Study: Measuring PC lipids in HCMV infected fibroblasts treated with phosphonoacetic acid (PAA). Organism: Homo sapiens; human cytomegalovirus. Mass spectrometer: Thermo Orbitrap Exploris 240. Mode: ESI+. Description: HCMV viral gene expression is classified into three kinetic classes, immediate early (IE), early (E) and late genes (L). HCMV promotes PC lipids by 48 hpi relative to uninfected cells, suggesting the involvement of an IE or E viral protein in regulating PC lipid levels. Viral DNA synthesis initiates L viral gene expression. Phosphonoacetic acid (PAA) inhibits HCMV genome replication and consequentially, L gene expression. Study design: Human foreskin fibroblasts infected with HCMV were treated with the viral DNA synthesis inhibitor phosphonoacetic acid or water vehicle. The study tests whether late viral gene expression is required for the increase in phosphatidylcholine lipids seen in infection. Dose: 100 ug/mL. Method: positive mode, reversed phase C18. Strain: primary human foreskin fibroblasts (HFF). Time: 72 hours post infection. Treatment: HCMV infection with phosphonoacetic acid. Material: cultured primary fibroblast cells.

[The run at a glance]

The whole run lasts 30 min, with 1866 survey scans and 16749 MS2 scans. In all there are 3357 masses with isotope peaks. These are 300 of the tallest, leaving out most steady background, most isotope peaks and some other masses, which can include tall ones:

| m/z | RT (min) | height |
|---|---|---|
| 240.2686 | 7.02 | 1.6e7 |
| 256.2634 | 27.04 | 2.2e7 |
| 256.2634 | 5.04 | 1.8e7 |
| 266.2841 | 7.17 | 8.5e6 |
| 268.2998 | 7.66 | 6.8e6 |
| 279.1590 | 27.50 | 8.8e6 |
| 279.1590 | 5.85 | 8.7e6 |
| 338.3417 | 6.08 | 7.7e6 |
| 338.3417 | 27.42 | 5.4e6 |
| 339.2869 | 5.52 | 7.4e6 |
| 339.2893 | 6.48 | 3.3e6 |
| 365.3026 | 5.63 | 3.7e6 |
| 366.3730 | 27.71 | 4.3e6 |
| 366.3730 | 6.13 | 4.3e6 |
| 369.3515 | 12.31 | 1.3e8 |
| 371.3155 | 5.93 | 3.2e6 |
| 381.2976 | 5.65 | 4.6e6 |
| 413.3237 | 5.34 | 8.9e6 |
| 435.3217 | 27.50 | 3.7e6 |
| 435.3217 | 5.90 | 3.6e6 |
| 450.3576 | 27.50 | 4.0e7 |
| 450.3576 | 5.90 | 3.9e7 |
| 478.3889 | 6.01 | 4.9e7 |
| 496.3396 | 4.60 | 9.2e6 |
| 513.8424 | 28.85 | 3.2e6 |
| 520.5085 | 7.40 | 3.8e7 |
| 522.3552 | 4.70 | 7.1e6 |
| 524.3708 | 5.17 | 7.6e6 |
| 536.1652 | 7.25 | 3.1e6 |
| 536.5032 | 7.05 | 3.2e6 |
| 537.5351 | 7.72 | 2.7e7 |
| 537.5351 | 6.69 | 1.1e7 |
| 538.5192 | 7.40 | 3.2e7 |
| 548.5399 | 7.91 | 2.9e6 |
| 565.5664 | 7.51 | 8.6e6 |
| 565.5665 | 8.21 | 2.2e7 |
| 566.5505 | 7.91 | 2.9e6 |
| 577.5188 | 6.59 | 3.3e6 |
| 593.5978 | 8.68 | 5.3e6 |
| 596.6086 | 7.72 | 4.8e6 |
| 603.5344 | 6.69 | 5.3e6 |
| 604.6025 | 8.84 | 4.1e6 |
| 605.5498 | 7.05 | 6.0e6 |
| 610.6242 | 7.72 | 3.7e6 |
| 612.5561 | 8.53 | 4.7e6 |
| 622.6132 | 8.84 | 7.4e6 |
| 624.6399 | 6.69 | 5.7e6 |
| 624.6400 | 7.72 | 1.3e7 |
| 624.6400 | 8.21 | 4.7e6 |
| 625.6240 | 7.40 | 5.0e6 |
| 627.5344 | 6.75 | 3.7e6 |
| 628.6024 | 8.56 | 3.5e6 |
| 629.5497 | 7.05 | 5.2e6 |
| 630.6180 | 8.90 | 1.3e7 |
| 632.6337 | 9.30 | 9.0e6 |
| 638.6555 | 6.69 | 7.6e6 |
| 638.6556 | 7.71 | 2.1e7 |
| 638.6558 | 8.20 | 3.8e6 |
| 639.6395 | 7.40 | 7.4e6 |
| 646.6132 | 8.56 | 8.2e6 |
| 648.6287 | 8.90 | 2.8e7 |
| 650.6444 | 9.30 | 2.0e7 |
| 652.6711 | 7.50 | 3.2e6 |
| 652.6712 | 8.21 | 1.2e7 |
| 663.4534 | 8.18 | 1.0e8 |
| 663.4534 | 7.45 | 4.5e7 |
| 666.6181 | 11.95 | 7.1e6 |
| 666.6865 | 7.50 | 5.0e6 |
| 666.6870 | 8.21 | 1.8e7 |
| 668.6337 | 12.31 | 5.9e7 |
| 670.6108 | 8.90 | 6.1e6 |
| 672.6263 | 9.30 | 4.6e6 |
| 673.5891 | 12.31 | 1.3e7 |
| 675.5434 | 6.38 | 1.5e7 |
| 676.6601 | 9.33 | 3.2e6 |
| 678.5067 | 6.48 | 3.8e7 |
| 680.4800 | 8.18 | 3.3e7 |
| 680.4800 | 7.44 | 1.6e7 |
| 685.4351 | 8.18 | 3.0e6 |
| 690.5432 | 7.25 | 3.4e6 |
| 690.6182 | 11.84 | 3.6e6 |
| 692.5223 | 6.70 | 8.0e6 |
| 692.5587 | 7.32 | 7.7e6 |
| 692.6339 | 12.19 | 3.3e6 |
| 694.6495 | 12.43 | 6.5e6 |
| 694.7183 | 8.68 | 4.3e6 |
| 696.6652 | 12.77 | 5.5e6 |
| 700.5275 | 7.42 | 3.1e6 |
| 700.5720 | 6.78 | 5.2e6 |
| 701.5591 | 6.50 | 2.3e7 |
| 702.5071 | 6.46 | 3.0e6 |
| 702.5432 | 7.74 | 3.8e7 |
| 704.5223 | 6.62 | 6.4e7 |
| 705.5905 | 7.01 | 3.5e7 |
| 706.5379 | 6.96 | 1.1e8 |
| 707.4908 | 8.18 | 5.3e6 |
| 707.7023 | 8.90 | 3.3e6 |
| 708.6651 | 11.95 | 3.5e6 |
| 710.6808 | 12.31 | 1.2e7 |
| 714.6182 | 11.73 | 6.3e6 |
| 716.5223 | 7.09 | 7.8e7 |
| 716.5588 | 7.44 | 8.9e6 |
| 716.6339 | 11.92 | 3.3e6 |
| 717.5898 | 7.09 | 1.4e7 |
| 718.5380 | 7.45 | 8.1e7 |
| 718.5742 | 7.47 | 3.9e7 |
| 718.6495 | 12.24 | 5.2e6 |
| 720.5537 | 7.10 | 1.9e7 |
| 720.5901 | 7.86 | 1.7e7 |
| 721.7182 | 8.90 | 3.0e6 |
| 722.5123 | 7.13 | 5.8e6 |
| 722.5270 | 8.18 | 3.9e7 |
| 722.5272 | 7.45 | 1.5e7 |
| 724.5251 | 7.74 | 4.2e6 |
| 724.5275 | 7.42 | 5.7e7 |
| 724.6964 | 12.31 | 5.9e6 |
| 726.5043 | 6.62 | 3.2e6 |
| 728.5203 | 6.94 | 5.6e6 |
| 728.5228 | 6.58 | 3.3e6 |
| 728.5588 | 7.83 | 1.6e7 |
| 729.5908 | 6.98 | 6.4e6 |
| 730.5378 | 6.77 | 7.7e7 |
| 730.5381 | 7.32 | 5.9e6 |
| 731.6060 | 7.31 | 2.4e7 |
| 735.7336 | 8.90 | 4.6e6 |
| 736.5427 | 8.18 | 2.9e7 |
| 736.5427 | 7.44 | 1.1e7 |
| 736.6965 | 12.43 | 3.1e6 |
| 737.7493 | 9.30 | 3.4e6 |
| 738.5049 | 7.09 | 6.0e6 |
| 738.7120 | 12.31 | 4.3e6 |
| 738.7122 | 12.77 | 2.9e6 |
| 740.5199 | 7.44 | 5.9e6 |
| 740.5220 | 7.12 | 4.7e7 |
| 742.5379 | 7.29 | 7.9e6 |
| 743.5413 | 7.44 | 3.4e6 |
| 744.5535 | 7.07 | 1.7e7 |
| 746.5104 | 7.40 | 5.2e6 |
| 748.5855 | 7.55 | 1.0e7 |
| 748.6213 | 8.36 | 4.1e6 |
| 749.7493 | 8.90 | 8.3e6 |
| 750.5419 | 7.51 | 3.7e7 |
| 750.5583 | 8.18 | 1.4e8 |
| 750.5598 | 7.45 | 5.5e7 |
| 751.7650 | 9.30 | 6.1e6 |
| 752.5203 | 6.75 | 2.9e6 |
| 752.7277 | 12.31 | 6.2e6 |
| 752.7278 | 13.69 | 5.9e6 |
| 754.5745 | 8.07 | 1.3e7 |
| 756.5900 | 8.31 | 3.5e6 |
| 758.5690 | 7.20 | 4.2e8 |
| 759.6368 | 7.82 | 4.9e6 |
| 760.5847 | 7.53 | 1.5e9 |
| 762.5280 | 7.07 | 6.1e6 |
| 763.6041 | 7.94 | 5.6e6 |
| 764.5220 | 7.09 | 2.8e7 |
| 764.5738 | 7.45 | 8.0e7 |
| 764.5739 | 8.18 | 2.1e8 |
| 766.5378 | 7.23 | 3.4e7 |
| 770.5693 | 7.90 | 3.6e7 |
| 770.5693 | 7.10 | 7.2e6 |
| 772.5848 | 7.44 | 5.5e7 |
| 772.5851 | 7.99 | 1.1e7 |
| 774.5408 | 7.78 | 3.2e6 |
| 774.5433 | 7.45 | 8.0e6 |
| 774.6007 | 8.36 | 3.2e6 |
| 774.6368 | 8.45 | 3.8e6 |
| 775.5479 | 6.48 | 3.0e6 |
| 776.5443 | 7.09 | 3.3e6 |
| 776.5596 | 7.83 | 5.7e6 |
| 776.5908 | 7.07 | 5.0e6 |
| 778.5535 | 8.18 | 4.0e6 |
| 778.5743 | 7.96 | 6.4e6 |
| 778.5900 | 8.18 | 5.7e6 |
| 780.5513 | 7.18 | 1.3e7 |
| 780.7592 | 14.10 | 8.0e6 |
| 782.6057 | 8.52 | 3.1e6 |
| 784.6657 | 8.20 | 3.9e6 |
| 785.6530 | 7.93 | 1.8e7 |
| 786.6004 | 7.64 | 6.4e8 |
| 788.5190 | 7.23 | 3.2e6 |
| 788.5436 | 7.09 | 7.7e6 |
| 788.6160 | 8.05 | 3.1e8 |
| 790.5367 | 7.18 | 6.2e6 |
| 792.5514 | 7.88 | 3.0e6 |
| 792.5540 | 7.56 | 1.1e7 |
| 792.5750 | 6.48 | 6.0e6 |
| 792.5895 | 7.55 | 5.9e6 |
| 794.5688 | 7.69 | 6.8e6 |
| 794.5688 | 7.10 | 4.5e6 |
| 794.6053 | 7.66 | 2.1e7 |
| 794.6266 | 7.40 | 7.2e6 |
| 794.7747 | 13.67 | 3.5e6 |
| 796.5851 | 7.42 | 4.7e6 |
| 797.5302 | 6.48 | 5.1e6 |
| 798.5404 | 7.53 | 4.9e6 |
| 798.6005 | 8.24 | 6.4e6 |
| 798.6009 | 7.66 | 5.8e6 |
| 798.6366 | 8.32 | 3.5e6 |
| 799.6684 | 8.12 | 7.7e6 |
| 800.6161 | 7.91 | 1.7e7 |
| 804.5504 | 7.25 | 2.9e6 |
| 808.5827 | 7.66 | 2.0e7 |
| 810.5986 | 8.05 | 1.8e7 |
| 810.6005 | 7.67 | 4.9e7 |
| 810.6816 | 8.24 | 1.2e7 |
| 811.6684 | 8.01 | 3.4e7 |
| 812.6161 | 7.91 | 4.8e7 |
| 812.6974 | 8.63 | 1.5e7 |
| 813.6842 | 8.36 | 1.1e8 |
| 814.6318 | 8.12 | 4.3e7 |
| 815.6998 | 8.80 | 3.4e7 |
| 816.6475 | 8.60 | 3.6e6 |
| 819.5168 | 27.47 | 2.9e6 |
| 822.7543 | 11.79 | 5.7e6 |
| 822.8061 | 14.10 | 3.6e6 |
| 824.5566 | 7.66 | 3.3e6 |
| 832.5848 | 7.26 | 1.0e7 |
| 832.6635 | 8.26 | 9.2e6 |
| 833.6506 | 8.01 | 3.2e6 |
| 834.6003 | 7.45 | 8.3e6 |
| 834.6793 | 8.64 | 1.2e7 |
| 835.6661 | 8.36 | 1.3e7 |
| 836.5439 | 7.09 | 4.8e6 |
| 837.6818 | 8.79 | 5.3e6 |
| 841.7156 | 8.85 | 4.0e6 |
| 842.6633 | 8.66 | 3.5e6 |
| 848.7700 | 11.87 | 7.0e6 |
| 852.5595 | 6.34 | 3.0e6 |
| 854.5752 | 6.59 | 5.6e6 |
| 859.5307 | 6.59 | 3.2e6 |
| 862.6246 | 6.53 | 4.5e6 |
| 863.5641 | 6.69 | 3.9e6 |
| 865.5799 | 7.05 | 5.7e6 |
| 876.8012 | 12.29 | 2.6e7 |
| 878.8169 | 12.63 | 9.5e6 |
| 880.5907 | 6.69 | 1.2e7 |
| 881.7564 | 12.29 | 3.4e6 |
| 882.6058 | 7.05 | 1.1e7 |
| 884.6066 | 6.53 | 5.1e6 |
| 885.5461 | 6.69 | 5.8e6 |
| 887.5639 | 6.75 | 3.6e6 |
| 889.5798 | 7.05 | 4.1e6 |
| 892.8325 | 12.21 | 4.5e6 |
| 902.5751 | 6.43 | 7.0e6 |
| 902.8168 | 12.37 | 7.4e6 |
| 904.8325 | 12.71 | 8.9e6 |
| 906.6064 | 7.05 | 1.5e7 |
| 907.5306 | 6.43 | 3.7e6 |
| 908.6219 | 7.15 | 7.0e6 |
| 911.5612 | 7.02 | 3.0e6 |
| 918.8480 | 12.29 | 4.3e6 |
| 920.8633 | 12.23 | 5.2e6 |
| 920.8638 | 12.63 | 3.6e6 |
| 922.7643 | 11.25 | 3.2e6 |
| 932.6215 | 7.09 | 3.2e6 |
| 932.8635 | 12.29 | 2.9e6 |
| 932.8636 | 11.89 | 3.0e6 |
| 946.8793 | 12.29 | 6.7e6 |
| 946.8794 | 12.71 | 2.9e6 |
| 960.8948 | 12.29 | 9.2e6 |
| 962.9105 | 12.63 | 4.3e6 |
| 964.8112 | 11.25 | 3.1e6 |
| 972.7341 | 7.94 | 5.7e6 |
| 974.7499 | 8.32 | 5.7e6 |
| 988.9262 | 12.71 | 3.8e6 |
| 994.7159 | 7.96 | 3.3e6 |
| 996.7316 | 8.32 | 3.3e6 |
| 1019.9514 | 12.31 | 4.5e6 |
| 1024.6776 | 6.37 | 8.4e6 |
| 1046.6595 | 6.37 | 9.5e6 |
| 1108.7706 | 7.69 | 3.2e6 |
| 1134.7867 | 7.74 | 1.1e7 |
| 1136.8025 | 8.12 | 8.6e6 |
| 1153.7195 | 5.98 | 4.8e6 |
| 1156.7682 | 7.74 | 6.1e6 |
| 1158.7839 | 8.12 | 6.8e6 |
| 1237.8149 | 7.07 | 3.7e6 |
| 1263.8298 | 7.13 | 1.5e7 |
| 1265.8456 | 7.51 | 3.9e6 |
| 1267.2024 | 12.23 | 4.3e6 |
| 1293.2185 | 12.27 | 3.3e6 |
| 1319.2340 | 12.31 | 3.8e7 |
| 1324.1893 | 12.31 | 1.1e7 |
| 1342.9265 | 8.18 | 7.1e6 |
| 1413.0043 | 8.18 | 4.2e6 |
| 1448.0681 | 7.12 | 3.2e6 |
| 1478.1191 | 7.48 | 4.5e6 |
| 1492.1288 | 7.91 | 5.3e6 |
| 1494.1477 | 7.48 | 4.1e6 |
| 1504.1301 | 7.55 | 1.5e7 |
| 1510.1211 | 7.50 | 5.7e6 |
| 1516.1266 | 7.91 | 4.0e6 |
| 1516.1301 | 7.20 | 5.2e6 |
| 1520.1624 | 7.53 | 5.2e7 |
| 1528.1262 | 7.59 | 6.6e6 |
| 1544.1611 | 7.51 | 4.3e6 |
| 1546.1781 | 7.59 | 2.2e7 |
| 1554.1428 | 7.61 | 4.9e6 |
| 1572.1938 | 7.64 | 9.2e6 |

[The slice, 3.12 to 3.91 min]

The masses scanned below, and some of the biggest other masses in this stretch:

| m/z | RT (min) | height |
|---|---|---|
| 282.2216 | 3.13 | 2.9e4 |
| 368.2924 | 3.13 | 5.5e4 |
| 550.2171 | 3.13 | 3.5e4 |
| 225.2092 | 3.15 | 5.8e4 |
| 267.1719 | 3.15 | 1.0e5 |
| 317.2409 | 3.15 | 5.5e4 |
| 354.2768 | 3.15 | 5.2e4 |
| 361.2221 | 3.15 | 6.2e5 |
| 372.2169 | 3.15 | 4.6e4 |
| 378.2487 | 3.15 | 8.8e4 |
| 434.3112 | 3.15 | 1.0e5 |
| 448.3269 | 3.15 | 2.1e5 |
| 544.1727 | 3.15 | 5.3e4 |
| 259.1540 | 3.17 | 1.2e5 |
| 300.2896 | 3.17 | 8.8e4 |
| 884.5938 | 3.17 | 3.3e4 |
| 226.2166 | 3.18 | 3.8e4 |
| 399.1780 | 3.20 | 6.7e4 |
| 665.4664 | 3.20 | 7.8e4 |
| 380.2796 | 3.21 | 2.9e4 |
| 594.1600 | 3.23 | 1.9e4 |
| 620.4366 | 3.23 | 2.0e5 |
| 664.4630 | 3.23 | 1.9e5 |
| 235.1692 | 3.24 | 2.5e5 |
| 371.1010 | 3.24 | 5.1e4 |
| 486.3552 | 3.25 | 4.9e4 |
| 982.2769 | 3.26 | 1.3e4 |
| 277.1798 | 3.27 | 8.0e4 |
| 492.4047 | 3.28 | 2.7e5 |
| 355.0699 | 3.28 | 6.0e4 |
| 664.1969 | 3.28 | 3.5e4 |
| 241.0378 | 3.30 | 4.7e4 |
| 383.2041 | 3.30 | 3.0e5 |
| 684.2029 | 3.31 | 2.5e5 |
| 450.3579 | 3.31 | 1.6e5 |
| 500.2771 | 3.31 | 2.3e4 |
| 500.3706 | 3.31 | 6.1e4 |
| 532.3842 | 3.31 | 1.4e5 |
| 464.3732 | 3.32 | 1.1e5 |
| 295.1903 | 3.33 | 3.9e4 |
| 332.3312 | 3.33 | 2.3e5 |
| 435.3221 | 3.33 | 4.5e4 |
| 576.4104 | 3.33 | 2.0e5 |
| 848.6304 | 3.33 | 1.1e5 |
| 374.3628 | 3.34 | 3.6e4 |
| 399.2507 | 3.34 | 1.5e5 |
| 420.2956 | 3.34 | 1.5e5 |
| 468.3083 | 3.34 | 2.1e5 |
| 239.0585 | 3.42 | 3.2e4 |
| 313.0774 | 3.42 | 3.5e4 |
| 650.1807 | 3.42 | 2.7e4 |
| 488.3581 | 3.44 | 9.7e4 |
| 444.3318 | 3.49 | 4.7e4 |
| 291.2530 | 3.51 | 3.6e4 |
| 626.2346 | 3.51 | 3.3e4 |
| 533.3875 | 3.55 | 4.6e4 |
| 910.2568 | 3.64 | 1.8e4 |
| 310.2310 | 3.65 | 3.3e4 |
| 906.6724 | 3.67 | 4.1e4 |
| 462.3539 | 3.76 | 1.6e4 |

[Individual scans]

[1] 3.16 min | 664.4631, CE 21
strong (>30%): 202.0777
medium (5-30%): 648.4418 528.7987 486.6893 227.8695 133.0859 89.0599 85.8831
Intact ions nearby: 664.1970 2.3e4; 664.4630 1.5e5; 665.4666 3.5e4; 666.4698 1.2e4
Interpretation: [M+NH4]+ of C34H62O11; best candidate, uncertain: Oxtoxynol-10, CC(C)(C)CC(C)(C)c1ccc(OCCOCCOCCOCCOCCOCCOCCOCCOCCOCCO)cc1. This scan alone may not settle the call.
Candidates for C34H62O11 [M+NH4]+, with the chance of each: Oxtoxynol-10, CC(C)(C)CC(C)(C)c1ccc(OCCOCCOCCOCCOCCOCCOCCOCCOCCOCCO)cc1, p=56%; CCCCCCCCc1ccc(OCCOCCOCCOCCOCCOCCOCCOCCOCCOCCO)cc1, p=6%; CCCCCC(C)(C)c1ccc(OCCOCCOCCOCCOCCOCCOCCOCCOCCOCCO)cc1, p=4%; CC(C)(C)c1ccc(OCCOCCOCCOCCOCCOCCOCCOCCOCCOCCO)c(C(C)(C)C)c1, p=3%; none of these, p=31%
Peaks: 202.0777 C16H10+•; 133.0859 C6H13O3+; 89.0599 C4H9O2+

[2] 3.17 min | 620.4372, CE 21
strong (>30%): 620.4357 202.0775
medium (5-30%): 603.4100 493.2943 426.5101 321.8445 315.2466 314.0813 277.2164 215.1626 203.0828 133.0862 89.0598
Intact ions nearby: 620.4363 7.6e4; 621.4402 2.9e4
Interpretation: Tentative composition C32H62NO10+. This scan alone may not settle the call.
Candidates for C32H58O10 [M+NH4]+, with the chance of each: CCCCCCCCc1ccc(OCCOCCOCCOCCOCCOCCOCCOCCOCCO)cc1, p=22%; none of these, p=78%
Peaks: 620.4357 C32H62NO10+ precursor; 603.4100 C32H59O10+; 277.2164 C18H29O2+; 202.0775 C16H10+•; 133.0862 C6H13O3+; 89.0598 C4H9O2+

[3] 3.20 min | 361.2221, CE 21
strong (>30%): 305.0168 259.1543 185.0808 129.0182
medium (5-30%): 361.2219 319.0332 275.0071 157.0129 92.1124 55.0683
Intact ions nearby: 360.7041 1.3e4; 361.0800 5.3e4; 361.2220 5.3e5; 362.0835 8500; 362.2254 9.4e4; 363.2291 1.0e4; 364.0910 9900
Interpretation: Tributyl citrate, CCCCOC(=O)CC(O)(CC(=O)OCCCC)C(=O)OCCCC or a close isomer (C18H32O7, [M+H]+).
Candidates for C18H32O7 [M+H]+, with the chance of each: Tributyl citrate, CCCCOC(=O)CC(O)(CC(=O)OCCCC)C(=O)OCCCC, p=48%; tris(2-methylpropyl) 2-hydroxypropane-1,2,3-tricarboxylate, CC(C)COC(=O)CC(O)(CC(=O)OCC(C)C)C(=O)OCC(C)C, p=14%; dibutyl 2-(1-butylperoxyethenyl)-2-hydroxybutanedioate, C=C(OOCCCC)C(O)(CC(=O)OCCCC)C(=O)OCCCC, p=5%; tributyl 1-hydroxypropane-1,2,3-tricarboxylate, CCCCOC(=O)CC(C(=O)OCCCC)C(O)C(=O)OCCCC, p=4%; CCCCOC(=O)CC(O)(CC(=O)OCC(C)C)C(=O)OCCCC, p=3%; none of these, p=26%
Peaks: 361.2219 C18H33O7+ precursor; 259.1543 C13H23O5+; 185.0808 C9H13O4+; 157.0129 C6H5O5+; 129.0182 C5H5O4+

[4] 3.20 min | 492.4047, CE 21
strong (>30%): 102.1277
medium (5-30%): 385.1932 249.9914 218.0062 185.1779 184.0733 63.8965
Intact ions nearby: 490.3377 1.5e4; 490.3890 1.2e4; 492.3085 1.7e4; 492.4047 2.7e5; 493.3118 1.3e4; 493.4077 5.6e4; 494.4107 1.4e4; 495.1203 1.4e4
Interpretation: Tentative composition C30H54NO4+. This scan alone may not settle the call.
Peaks: 102.1277 C6H16N+

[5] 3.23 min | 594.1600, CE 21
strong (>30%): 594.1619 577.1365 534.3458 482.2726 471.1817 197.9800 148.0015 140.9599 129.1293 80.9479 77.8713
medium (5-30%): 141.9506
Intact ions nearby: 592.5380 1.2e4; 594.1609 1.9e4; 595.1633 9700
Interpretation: Tentative composition C30H28NO12+. This scan alone may not settle the call.

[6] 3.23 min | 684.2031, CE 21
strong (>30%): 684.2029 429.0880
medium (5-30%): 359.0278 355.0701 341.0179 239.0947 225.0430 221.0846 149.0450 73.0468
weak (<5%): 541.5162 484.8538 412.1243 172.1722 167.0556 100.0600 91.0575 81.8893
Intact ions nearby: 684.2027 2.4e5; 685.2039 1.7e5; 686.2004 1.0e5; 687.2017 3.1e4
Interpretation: Reads as siloxane background ion.

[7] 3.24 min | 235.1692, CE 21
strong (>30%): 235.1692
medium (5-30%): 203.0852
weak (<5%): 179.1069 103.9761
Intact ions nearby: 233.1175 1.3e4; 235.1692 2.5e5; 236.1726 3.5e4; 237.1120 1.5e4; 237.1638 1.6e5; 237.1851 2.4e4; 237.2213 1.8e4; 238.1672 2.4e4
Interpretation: Tentative composition C15H23O2+.

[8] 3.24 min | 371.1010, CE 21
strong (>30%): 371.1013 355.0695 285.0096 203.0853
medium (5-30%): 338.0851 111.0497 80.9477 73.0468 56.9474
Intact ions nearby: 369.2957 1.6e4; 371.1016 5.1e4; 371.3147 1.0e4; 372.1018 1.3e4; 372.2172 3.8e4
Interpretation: Reads as siloxane background ion.

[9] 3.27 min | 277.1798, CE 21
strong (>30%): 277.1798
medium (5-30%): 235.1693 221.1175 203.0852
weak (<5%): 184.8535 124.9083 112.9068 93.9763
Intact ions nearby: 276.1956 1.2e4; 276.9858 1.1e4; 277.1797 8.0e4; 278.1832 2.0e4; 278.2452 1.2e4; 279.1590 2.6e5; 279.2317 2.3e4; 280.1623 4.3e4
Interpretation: Tentative composition C17H25O3+.

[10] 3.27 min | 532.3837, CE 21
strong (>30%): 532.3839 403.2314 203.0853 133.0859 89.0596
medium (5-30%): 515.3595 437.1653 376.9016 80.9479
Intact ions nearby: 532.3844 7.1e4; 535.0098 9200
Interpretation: Likely formula C28H50O8 ([M+NH4]+, ion C28H54NO8+).
Candidates for C28H50O8 [M+NH4]+, with the chance of each: CC(C)(C)CC(C)(C)c1ccc(OCCOCCOCCOCCOCCOCCOCCO)cc1, p=48%; none of these, p=52%
Peaks: 532.3839 C28H54NO8+ precursor; 403.2314 C20H35O8+; 203.0853 C16H11+

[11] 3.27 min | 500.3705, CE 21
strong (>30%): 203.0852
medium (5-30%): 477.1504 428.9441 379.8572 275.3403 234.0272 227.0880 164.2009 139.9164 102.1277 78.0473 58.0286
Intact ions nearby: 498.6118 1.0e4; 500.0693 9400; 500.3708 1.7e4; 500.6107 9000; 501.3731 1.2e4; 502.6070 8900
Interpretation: Formula: undetermined. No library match. The spectrum may be mixed.

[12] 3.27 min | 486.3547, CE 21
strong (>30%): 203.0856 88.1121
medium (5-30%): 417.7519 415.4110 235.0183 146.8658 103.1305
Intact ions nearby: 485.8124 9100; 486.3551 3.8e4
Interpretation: Tentative composition C28H49NNaO4+. This ion alone may not settle the call.

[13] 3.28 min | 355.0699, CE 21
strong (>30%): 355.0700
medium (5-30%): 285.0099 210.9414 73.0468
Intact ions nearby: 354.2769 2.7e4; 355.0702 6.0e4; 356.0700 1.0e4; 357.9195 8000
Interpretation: Reads as siloxane background ion. This scan alone may not settle the call.

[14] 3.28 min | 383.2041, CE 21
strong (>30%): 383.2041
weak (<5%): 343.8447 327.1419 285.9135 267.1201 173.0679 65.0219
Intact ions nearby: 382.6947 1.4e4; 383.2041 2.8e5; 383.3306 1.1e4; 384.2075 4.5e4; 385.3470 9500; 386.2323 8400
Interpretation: [M+Na]+ of C18H32O7; best candidate, uncertain: Tributyl citrate, CCCCOC(=O)CC(O)(CC(=O)OCCCC)C(=O)OCCCC.

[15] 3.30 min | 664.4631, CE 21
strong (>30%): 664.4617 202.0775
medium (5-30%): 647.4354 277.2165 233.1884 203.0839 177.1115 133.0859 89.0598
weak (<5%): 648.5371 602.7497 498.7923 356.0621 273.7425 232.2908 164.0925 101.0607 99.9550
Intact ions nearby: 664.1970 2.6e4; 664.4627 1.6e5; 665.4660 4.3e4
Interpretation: Tentative composition C34H66NO11+.
Candidates for C34H62O11 [M+NH4]+, with the chance of each: Oxtoxynol-10, CC(C)(C)CC(C)(C)c1ccc(OCCOCCOCCOCCOCCOCCOCCOCCOCCOCCO)cc1, p=13%; CC(C)(C)c1ccc(OCCOCCOCCOCCOCCOCCOCCOCCOCCOCCO)c(C(C)(C)C)c1, p=4%; none of these, p=83%
Peaks: 664.4617 C34H66NO11+ precursor; 647.4354 C34H63O11+; 277.2165 C18H29O2+; 202.0775 C16H10+•; 177.1115 C8H17O4+; 164.0925 C6H14NO4+; 133.0859 C6H13O3+; 101.0607 C5H9O2+; 89.0598 C4H9O2+

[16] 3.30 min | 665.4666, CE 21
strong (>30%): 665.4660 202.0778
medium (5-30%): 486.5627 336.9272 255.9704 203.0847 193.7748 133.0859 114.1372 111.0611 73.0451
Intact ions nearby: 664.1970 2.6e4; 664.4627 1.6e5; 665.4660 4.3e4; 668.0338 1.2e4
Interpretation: Likely formula C34H62O11 ([M+NH4]+, ion C34H66NO11+). The selected precursor is its M+1 isotope peak.

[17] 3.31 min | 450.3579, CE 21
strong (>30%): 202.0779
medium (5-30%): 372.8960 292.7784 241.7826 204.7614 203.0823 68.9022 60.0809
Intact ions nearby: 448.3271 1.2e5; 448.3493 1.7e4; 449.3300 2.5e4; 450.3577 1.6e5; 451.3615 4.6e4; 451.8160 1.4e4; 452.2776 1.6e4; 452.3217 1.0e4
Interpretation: Tentative composition C27H48NO4+.

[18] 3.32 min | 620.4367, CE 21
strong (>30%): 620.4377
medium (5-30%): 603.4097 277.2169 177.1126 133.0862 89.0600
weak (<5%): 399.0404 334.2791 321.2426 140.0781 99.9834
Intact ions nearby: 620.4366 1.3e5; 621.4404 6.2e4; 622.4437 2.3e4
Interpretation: [M+NH4]+ of C32H58O10; best candidate, uncertain: Igepal CA, CC(C)(C)CC(C)(C)c1ccc(OCCOCCOCCOCCOCCOCCOCCOCCOCCO)cc1.
Candidates for C32H58O10 [M+NH4]+, with the chance of each: Igepal CA, CC(C)(C)CC(C)(C)c1ccc(OCCOCCOCCOCCOCCOCCOCCOCCOCCO)cc1, p=66%; CCCCCCCCc1ccc(OCCOCCOCCOCCOCCOCCOCCOCCOCCO)cc1, p=6%; none of these, p=28%
Peaks: 620.4377 C32H62NO10+ precursor; 603.4097 C32H59O10+; 321.2426 C20H33O3+; 277.2169 C18H29O2+; 177.1126 C8H17O4+; 133.0862 C6H13O3+; 89.0600 C4H9O2+

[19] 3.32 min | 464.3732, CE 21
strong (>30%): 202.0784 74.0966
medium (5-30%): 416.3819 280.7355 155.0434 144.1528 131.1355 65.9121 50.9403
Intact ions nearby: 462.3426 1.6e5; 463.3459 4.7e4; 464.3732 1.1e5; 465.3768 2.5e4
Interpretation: Tentative composition C28H50NO4+. This scan alone may not settle the call.

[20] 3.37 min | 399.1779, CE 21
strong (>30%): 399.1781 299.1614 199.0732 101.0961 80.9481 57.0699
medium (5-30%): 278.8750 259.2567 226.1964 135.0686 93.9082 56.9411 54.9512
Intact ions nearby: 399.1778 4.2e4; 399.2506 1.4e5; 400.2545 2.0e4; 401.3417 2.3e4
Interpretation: Appears at about the same time as scan 3, and together they fit one molecule, C18H32O7, as [M+H]+ there and [M+K]+ here. [M+K]+ of C18H32O7; probably Tributyl citrate, CCCCOC(=O)CC(O)(CC(=O)OCCCC)C(=O)OCCCC or a near isomer. This ion alone may not settle the call. The spectrum may be mixed.
Peaks: 399.1781 C18H32KO7+ precursor; 299.1614 C14H28KO4+; 199.0732 C8H16KO3+; 101.0961 C6H13O+; 57.0699 C4H9+

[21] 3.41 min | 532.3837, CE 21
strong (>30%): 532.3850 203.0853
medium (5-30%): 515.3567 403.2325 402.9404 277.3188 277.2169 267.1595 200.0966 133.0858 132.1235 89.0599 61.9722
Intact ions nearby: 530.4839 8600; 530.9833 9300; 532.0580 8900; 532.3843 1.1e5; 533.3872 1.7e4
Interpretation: [M+NH4]+ of C28H50O8, probably CC(C)(C)CC(C)(C)c1ccc(OCCOCCOCCOCCOCCOCCOCCO)cc1. Likely class: Benzene and substituted derivatives. This scan alone may not settle the call.
Candidates for C28H50O8 [M+NH4]+, with the chance of each: CC(C)(C)CC(C)(C)c1ccc(OCCOCCOCCOCCOCCOCCOCCO)cc1, p=73%; none of these, p=27%
Peaks: 532.3850 C28H54NO8+ precursor; 515.3567 C28H51O8+; 403.2325 C20H35O8+ (*c1ccc(OCCOCCOCCOCCOCCOCCOCCO)cc1); 277.2169 C18H29O2+ (*CCOCCOc1ccc(C(C)(C)CC(C)(C)C)cc1); 267.1595 C15H23O4+; 203.0853 C16H11+

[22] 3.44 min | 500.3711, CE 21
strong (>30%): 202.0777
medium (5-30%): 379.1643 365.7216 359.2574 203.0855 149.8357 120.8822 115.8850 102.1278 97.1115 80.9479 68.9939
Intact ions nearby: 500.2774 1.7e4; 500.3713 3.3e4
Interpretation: Tentative composition C29H51NNaO4+. This ion alone may not settle the call.

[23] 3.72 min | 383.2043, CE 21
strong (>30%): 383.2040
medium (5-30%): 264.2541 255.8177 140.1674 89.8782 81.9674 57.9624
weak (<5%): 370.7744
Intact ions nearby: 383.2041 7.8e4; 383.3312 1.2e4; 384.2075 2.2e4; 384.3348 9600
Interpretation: Tentative composition C18H32NaO7+. This ion alone may not settle the call.

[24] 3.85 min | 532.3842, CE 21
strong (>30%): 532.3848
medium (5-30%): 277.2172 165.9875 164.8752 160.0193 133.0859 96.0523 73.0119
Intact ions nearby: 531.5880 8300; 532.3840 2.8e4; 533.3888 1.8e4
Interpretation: Composition C28H54NO8+; not identified further. This scan alone may not settle the call.

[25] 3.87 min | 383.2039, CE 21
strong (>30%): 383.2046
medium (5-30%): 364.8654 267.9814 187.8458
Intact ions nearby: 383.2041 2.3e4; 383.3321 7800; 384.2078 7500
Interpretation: Composition C18H32NaO7+; not identified further. This ion alone may not settle the call.

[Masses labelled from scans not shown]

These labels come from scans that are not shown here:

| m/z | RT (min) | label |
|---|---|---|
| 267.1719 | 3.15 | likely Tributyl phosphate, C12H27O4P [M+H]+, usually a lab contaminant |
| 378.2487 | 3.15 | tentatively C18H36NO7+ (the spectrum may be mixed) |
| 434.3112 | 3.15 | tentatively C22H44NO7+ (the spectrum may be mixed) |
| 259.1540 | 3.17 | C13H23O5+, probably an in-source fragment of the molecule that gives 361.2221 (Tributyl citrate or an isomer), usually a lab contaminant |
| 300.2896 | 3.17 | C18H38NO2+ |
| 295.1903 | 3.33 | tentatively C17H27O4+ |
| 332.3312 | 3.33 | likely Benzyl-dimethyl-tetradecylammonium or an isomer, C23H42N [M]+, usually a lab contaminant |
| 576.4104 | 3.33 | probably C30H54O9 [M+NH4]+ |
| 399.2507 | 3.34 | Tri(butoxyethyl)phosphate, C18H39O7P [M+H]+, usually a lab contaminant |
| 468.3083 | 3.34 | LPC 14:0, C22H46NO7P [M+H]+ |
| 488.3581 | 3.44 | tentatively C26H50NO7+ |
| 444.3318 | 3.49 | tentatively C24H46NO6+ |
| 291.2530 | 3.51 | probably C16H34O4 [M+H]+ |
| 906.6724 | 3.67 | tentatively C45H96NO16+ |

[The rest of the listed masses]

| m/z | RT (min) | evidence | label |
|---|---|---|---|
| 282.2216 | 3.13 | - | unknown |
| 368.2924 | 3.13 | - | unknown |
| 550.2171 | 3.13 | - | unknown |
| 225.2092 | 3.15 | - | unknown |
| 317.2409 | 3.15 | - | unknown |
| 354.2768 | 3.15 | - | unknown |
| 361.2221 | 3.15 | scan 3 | Tributyl citrate or an isomer, C18H32O7 [M+H]+, usually a lab contaminant |
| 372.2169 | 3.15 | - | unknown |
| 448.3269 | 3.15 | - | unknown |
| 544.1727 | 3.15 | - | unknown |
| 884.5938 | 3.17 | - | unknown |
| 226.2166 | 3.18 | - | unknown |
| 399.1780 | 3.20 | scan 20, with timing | probably [M+K]+ of the molecule that gives 361.2221 (Tributyl citrate or an isomer), usually a lab contaminant |
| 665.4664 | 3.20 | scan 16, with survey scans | probably an isotope peak of 664.4630 |
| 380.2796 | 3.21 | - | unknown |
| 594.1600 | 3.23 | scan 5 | tentatively C30H28NO12+ |
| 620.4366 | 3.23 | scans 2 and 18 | tentatively Igepal CA, C32H58O10 [M+NH4]+, usually a lab contaminant |
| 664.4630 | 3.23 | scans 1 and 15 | tentatively Oxtoxynol-10, C34H62O11 [M+NH4]+, usually a lab contaminant |
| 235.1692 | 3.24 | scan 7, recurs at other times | tentatively C15H23O2+ (perhaps background, or a peak's tail) |
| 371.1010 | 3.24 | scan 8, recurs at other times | probably a siloxane background ion (perhaps background, or a peak's tail) |
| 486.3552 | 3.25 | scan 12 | tentatively C28H49NNaO4+ |
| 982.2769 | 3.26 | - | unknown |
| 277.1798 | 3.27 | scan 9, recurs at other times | tentatively C17H25O3+ (perhaps background, or a peak's tail) |
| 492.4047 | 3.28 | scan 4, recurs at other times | tentatively C30H54NO4+ (perhaps background, or a peak's tail) |
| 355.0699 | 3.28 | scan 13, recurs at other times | probably a siloxane background ion (perhaps background, or a peak's tail) |
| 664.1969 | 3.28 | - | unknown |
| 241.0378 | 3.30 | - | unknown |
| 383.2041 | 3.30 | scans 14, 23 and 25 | tentatively Tributyl citrate, C18H32O7 [M+Na]+, usually a lab contaminant |
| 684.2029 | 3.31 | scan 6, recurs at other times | probably a siloxane background ion (perhaps background, or a peak's tail) |
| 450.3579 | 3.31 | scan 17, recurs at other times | tentatively C27H48NO4+ (perhaps background, or a peak's tail) |
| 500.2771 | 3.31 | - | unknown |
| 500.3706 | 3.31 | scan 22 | tentatively C29H51NNaO4+ |
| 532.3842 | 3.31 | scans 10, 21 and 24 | likely CC(C)(C)CC(C)(C)c1ccc(OCCOCCOCCOCCOCCOCCOCCO)cc1, C28H50O8 [M+NH4]+, usually a lab contaminant |
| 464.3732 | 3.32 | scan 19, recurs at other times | tentatively C28H50NO4+ (perhaps background, or a peak's tail) |
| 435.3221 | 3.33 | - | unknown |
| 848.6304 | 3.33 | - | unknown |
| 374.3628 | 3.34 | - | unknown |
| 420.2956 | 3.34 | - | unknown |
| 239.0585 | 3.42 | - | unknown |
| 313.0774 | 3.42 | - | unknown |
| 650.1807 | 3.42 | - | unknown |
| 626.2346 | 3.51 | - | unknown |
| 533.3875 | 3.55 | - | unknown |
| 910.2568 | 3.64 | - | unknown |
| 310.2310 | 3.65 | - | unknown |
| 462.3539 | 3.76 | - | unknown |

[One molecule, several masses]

- At 3.15 min, 3 masses probably come from one molecule, Tributyl citrate or an isomer (C18H32O7), usually a lab contaminant: 361.2221 [M+H]+, 399.1780 [M+K]+ and 259.1540 fragment.